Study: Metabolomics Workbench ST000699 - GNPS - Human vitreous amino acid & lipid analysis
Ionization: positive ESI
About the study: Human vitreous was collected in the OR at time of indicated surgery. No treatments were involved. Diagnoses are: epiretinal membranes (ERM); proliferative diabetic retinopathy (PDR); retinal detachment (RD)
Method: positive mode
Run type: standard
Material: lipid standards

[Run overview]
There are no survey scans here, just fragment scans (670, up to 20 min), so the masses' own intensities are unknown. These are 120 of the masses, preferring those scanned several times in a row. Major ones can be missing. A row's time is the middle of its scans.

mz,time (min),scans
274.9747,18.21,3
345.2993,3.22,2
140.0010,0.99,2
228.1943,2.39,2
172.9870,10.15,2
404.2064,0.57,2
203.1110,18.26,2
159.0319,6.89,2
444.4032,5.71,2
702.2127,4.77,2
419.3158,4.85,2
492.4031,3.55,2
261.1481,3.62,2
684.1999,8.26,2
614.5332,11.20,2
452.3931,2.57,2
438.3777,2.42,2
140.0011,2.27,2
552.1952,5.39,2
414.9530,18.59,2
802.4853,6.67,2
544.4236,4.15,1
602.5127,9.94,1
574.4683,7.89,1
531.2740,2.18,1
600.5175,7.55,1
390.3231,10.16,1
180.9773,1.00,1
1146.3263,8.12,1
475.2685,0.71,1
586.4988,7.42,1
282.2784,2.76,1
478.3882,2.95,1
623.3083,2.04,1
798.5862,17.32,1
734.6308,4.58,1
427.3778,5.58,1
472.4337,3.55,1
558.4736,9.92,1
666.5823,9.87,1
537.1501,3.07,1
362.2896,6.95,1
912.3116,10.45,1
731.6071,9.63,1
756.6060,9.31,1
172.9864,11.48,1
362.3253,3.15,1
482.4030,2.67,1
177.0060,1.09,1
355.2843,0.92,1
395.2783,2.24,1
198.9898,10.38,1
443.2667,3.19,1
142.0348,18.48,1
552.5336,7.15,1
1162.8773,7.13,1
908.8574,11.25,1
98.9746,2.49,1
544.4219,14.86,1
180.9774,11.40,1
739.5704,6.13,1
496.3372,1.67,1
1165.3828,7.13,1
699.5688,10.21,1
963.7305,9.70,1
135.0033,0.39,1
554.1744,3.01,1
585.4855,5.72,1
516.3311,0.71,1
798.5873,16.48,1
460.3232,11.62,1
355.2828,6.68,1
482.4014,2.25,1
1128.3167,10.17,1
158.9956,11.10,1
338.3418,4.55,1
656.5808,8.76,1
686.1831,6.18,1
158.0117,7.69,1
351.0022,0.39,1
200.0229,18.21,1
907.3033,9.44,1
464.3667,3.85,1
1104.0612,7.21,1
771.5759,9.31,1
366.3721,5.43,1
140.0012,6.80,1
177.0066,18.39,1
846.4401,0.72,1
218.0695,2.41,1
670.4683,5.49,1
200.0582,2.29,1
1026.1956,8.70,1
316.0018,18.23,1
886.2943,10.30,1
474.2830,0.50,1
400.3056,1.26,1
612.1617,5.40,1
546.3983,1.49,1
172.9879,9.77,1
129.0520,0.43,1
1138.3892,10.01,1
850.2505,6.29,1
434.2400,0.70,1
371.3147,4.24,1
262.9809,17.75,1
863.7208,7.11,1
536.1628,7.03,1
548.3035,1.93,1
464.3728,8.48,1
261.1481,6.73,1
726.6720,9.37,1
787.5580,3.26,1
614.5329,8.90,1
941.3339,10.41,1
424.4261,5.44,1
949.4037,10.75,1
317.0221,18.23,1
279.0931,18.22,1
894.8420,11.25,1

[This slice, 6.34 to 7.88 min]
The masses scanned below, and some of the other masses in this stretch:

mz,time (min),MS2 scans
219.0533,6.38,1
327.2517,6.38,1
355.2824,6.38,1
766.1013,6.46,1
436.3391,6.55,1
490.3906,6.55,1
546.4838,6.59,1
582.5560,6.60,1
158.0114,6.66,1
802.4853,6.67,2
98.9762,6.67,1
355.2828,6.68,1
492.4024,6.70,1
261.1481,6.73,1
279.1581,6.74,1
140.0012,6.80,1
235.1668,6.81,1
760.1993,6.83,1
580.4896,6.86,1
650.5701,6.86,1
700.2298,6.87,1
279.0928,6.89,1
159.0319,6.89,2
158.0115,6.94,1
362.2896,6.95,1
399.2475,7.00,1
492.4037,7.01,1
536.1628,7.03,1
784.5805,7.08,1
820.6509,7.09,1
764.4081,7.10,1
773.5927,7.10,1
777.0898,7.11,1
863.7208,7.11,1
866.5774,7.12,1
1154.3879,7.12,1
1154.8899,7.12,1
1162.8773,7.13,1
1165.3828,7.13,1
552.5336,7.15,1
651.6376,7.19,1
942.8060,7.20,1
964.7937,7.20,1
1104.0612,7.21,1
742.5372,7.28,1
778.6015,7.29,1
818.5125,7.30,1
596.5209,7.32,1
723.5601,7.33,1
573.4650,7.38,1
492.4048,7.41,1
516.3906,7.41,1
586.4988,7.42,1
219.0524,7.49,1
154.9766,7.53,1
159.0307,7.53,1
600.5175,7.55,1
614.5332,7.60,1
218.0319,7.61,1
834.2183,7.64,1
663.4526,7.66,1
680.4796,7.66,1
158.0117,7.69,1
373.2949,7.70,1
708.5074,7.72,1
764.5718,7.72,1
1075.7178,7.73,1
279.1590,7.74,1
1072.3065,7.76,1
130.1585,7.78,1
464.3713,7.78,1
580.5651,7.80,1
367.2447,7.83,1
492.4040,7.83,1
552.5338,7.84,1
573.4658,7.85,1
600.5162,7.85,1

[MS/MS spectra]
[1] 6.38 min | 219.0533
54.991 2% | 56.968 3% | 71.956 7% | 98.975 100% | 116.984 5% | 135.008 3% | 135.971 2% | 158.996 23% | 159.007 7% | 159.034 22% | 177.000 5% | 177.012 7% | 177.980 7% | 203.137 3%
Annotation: Reads as metal adduct ion. (p = 0.60)

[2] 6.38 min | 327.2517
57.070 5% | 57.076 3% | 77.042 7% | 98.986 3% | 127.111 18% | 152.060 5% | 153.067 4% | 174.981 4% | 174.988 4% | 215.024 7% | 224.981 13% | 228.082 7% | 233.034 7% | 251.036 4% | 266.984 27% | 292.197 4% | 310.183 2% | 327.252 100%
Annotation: Best ion formula, uncertain: C19H35O4+. This spectrum alone may not be enough to confirm it.

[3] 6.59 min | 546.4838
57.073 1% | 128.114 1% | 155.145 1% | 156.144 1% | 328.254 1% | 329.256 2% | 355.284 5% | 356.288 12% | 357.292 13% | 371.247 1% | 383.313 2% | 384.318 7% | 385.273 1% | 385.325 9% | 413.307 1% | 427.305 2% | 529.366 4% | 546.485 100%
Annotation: Composition C33H65NNaO3+; not identified further. This ion alone may not settle the call.

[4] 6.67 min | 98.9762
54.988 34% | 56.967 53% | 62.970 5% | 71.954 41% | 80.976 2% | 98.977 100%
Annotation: Reads as inorganic or metal-containing ion. (p = 0.80)

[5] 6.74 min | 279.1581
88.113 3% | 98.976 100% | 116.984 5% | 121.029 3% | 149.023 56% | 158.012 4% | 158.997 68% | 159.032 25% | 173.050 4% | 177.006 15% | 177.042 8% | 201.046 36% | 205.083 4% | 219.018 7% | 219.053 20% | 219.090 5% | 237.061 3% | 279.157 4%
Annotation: Likely calcium adduct ion: CaC10H27N2O4+. (p = 0.73)

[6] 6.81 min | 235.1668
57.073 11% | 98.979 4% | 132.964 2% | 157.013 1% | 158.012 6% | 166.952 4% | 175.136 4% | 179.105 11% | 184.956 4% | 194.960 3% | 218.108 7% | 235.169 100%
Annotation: Precursor loses C4H8 to 179.105. No formula scored well. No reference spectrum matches.

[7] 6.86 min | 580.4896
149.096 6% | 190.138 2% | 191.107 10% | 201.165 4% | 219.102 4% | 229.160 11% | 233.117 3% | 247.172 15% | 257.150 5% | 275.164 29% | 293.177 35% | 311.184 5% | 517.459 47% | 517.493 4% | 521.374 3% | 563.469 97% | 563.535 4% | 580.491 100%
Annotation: Likely formula C35H62O5 ([M+NH4]+, ion C35H66NO5+). (p = 0.89).
Peak formulas, by exact mass: m/z 149.096 C10H13O+; m/z 191.107 C12H15O2+; m/z 201.165 C15H21+; m/z 219.102 C13H15O3+; m/z 229.160 C16H21O+; m/z 275.164 C17H23O3+; m/z 563.469 C35H63O5+ (NH3 lost); m/z 580.491 C35H66NO5+ precursor

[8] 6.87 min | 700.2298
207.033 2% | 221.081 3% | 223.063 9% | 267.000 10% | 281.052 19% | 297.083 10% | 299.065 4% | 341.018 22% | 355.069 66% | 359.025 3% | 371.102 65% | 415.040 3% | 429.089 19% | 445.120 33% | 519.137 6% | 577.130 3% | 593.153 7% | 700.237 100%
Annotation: No formula scored well. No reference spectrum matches. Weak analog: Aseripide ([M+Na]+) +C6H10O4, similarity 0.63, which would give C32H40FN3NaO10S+.

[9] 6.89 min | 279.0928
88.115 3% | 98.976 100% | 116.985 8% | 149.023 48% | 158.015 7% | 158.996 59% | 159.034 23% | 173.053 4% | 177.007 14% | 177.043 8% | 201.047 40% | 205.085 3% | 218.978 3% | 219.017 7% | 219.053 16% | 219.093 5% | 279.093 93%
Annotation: Composition C18H16OP+; not identified further. Much of the strong signal is not assigned to this ion.

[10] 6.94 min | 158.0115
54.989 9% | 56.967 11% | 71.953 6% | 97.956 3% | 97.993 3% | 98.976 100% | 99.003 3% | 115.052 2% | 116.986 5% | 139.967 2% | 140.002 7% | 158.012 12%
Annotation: Reads as inorganic or metal-containing ion. (p = 0.80)

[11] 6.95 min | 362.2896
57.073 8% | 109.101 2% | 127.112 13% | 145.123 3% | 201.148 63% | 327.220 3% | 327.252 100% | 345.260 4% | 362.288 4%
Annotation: Likely formula C19H36O5 ([M+NH4]+, ion C19H40NO5+). (p = 0.99). Class: Glycerolipids.
Peak formulas, by exact mass: m/z 127.112 C8H15O+; m/z 201.148 C11H21O3+; m/z 327.252 C19H35O4+ (H2O + NH3 lost); m/z 362.288 C19H40NO5+ precursor

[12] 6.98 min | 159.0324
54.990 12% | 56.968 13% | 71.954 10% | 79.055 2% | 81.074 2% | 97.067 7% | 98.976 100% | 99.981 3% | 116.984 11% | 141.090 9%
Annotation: Reads as inorganic or metal-containing ion. (p = 0.80)

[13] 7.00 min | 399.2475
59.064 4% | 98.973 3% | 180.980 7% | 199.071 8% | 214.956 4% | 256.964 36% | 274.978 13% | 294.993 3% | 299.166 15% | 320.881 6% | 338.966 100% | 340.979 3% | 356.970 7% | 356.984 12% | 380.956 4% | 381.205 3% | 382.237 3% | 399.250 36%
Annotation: Best ion formula, uncertain: C18H40O7P+. Much of the strong signal is not assigned to this ion.

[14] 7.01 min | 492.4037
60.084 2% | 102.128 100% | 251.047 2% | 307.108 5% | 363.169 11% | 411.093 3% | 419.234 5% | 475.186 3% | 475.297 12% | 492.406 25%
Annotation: Fragments with one fitting formula: 102.128 C6H16N+. Tentative formulas, best first: C30H54NO4+, score 0.09. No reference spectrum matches.

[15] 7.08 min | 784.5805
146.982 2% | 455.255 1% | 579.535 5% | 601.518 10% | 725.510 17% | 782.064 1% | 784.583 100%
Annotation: Best ion formula, uncertain: C42H84NNaO8P+. (p = 0.63). Class: Glycerophospholipids.
Peak formulas, by exact mass: m/z 146.982 C2H5NaO4P+; m/z 725.510 C39H75NaO8P+ (C3H9N lost); m/z 784.583 C42H84NNaO8P+ precursor

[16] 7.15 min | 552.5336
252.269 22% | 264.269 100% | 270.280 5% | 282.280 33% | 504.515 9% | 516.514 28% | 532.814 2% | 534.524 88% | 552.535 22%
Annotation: [M+H]+ of Cer 18:1;O2/17:0, C35H69NO3 (rule-based lipid annotation). Double-bond positions are not determined.
Peak formulas, by exact mass: m/z 252.269 C17H34N+; m/z 264.269 C18H34N+; m/z 270.280 C17H36NO+; m/z 282.280 C18H36NO+; m/z 504.515 C34H66NO+ (CH4O2 lost); m/z 516.514 C35H66NO+ (2 H2O lost); m/z 534.524 C35H68NO2+ (H2O lost); m/z 552.535 C35H70NO3+ precursor

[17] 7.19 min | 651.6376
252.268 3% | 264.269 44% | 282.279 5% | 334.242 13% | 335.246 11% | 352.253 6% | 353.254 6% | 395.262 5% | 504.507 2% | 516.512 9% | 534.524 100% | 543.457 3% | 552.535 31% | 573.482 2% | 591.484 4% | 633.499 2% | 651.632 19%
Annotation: Likely the lipid Cer 41:2;O2 (C41H79NO3, [M+NH4]+). (p = 0.89).
Peak formulas, by exact mass: m/z 264.269 C18H34N+; m/z 282.279 C18H36NO+; m/z 534.524 C35H68NO2+; m/z 552.535 C35H70NO3+ (C6H13N lost)

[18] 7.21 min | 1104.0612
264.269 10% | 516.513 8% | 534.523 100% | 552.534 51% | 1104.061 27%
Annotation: Comes out with scan 16, and together they fit one molecule, C35H69NO3, as [M+H]+ there and [2M+H]+ here. The ion is then C70H139N2O6+.

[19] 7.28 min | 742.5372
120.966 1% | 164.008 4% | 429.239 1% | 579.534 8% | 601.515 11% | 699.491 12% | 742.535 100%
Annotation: Tentatively the lipid PE 34:0 (C39H78NO8P, [M+Na]+). (p = 0.66).
Peak formulas, by exact mass: m/z 164.008 C2H8NNaO4P+; m/z 429.239 C20H39NaO6P+; m/z 601.515 C37H70NaO4+; m/z 699.491 C37H73NaO8P+ (C2H5N lost); m/z 742.535 C39H78NNaO8P+ precursor

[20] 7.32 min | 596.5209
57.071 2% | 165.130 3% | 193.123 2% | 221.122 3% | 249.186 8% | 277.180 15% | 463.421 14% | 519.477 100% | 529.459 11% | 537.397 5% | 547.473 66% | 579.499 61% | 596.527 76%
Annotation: Best ion formula, uncertain: C36H70NO5+. (p = 0.62).
Peak formulas, by exact mass: m/z 249.186 C16H25O2+; m/z 277.180 C17H25O3+; m/z 519.477 C34H63O3+ (C2H7NO2 lost); m/z 547.473 C35H63O4+; m/z 579.499 C36H67O5+ (NH3 lost); m/z 596.527 C36H70NO5+ precursor

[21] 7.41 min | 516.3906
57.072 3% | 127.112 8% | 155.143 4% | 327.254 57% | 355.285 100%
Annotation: Fragments with one fitting formula: 127.112 C8H15O+. Tentative formulas, best first: C28H54NO7+, score 0.24. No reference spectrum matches.

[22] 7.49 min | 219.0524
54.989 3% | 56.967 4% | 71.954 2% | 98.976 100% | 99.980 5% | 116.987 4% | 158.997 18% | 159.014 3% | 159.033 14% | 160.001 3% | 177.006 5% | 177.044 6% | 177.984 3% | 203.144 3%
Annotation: Reads as metal adduct ion. (p = 0.60)

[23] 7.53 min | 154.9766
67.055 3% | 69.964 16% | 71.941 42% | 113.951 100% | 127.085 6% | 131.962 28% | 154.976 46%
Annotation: Reads as inorganic or metal-containing ion. (p = 0.80)

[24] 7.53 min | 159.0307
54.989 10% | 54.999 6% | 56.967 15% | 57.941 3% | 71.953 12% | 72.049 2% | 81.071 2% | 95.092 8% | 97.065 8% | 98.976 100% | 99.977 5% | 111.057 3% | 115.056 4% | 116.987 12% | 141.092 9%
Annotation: Reads as inorganic or metal-containing ion. (p = 0.80)

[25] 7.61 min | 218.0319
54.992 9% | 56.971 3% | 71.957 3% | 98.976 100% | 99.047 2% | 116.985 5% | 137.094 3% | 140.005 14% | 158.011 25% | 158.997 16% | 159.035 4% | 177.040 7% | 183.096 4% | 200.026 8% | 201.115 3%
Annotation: Likely calcium adduct ion: CaC6H12NO5+. (p = 0.62)

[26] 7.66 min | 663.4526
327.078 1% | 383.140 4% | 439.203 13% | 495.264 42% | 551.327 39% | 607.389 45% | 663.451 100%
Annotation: Tris(2,4-di-tert-butylphenyl)phosphate, C42H63O4P, [M+H]+, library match (level 2). SMILES CC(C)(C)c1ccc(OP(=O)(Oc2ccc(C(C)(C)C)cc2C(C)(C)C)Oc2ccc(C(C)(C)C)cc2C(C)(C)C)c(C(C)(C)C)c1.
Peak formulas, by exact mass: m/z 383.140 C22H24O4P+; m/z 439.203 C26H32O4P+; m/z 495.264 C30H40O4P+; m/z 551.327 C34H48O4P+; m/z 607.389 C38H56O4P+ (C4H8 lost); m/z 663.451 C42H64O4P+ precursor

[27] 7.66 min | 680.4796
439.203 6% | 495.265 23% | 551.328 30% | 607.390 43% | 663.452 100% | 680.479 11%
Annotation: Elutes with scan 26, and together they fit one molecule, C42H63O4P, as [M+H]+ there and [M+NH4]+ here. [M+NH4]+ of C42H63O4P; probably Tris(2,4-di-tert-butylphenyl)phosphate, CC(C)(C)c1ccc(OP(=O)(Oc2ccc(C(C)(C)C)cc2C(C)(C)C)Oc2ccc(C(C)(C)C)cc2C(C)(C)C)c(C(C)(C)C)c1 or a near isomer. (p = 0.78). Class: Organic phosphoric acids and derivatives.
Peak formulas, by exact mass: m/z 439.203 C26H32O4P+; m/z 495.265 C30H40O4P+; m/z 551.328 C34H48O4P+; m/z 607.390 C38H56O4P+ (C4H11N lost); m/z 663.452 C42H64O4P+ (NH3 lost); m/z 680.479 C42H67NO4P+ precursor
Possible structures for C42H63O4P [M+NH4]+ (probability): Tris(2,4-di-tert-butylphenyl)phosphate, CC(C)(C)c1ccc(OP(=O)(Oc2ccc(C(C)(C)C)cc2C(C)(C)C)Oc2ccc(C(C)(C)C)cc2C(C)(C)C)c(C(C)(C)C)c1 0.44; tris(3,5-ditert-butylphenyl) phosphate, CC(C)(C)c1cc(OP(=O)(Oc2cc(C(C)(C)C)cc(C(C)(C)C)c2)Oc2cc(C(C)(C)C)cc(C(C)(C)C)c2)cc(C(C)(C)C)c1 0.04; not listed 0.52

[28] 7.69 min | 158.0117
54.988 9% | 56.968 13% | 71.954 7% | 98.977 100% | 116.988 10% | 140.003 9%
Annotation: Reads as inorganic or metal-containing ion. (p = 0.80)

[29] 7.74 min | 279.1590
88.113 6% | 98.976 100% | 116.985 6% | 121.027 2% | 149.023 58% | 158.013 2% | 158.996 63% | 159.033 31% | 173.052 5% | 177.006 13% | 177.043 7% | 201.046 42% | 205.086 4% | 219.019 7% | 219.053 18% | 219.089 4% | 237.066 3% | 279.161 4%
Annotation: Likely calcium adduct ion: CaC10H27N2O4+. (p = 0.73)

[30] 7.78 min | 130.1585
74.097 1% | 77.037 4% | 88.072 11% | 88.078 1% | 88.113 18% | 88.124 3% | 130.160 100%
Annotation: Best ion formula, uncertain: C8H20N+. This spectrum alone may not be enough to confirm it. (p = 0.82).
Peak formulas, by exact mass: m/z 74.097 C4H12N+ (C4H8 lost); m/z 88.113 C5H14N+ (C3H6 lost); m/z 130.160 C8H20N+ precursor

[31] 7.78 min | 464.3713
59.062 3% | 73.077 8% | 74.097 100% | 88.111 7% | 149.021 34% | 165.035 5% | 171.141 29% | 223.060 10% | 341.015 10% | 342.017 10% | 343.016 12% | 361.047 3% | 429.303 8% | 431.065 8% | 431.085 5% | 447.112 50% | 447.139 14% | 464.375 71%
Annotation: Best ion formula, uncertain: C28H50NO4+. A better scan would help confirm this.

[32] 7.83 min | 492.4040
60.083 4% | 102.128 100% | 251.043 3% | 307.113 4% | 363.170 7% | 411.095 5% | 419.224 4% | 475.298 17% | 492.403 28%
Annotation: Fragments with one fitting formula: 102.128 C6H16N+. Tentative formulas, best first: C30H54NO4+, score 0.33. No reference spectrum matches.

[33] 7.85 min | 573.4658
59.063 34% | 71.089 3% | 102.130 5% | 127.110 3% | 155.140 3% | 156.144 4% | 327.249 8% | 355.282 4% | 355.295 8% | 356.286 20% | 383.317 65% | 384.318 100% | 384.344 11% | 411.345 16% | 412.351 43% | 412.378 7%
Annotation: Best ion formula, uncertain: C35H66KO3+. This ion alone may not settle the call.

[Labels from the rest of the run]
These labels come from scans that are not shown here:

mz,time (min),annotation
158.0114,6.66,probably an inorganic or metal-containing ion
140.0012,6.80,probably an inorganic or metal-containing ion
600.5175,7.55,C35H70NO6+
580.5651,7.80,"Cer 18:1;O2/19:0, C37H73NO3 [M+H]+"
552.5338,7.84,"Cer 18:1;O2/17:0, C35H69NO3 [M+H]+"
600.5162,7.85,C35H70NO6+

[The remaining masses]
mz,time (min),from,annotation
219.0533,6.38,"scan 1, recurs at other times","probably a metal adduct ion (perhaps background, or a peak's tail)"
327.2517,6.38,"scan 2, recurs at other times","tentatively C19H35O4+ (perhaps background, or a peak's tail)"
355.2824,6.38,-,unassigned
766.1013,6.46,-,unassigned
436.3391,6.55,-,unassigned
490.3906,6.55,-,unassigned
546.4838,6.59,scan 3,probably C33H65NNaO3+
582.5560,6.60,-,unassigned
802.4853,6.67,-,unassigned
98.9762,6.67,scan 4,probably an inorganic or metal-containing ion
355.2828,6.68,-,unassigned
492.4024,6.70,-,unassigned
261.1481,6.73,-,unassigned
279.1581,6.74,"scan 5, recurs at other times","probably a calcium adduct ion (perhaps background, or a peak's tail)"
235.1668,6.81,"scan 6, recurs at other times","unassigned (perhaps background, or a peak's tail)"
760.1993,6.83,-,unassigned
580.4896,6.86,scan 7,probably C35H62O5 [M+NH4]+
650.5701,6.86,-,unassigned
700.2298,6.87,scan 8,unassigned
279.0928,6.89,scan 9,probably C18H16OP+ (the spectrum may be mixed)
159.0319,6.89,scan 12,probably an inorganic or metal-containing ion
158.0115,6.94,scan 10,probably an inorganic or metal-containing ion
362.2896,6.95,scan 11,probably C19H36O5 [M+NH4]+
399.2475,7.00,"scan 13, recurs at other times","tentatively C18H40O7P+ (the spectrum may be mixed) (perhaps background, or a peak's tail)"
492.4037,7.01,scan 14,unassigned
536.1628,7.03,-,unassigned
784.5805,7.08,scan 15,tentatively C42H84NNaO8P+
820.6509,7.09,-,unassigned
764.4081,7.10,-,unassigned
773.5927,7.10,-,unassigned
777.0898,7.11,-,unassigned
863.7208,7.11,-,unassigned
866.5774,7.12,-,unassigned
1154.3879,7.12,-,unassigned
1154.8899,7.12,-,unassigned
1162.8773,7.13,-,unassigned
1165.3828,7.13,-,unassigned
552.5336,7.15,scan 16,"Cer 18:1;O2/17:0, C35H69NO3 [M+H]+"
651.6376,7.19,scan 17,"likely Cer 41:2;O2, C41H79NO3 [M+NH4]+"
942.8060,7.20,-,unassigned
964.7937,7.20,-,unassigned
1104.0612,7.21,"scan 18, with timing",probably [2M+H]+ of the molecule that gives 552.5336 (Cer 18:1;O2/17:0)
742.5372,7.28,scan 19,"tentatively PE 34:0, C39H78NO8P [M+Na]+"
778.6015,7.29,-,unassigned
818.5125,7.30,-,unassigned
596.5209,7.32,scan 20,tentatively C36H70NO5+
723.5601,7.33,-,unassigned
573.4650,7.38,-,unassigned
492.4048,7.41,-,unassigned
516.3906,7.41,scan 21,unassigned
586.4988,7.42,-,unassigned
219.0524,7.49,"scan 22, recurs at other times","probably a metal adduct ion (perhaps background, or a peak's tail)"
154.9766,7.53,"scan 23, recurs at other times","probably an inorganic or metal-containing ion (perhaps background, or a peak's tail)"
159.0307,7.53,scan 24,probably an inorganic or metal-containing ion
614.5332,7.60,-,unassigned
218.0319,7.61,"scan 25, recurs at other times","probably a calcium adduct ion (perhaps background, or a peak's tail)"
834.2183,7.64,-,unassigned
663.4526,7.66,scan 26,"putatively Tris(2,4-di-tert-butylphenyl)phosphate, C42H63O4P [M+H]+, usually a lab contaminant"
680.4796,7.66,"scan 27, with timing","probably [M+NH4]+ of the molecule that gives 663.4526 (putatively Tris(2,4-di-tert-butylphenyl)phosphate), usually a lab contaminant"
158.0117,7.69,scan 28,probably an inorganic or metal-containing ion
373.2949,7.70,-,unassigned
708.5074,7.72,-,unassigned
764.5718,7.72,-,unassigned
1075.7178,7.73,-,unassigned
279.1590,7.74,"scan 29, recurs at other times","probably a calcium adduct ion (perhaps background, or a peak's tail)"
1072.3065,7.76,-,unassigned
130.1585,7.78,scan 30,tentatively C8H20N+
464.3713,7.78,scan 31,tentatively C28H50NO4+
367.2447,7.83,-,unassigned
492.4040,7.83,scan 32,unassigned
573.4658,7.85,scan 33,tentatively C35H66KO3+

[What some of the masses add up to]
- At 7.15 min, 2 masses probably come from one molecule, Cer 18:1;O2/17:0 (C35H69NO3): 552.5336 [M+H]+ and 1104.0612 [2M+H]+.
- At 7.66 min, 2 masses probably come from one molecule, putatively Tris(2,4-di-tert-butylphenyl)phosphate (C42H63O4P), usually a lab contaminant: 663.4526 [M+H]+ and 680.4796 [M+NH4]+.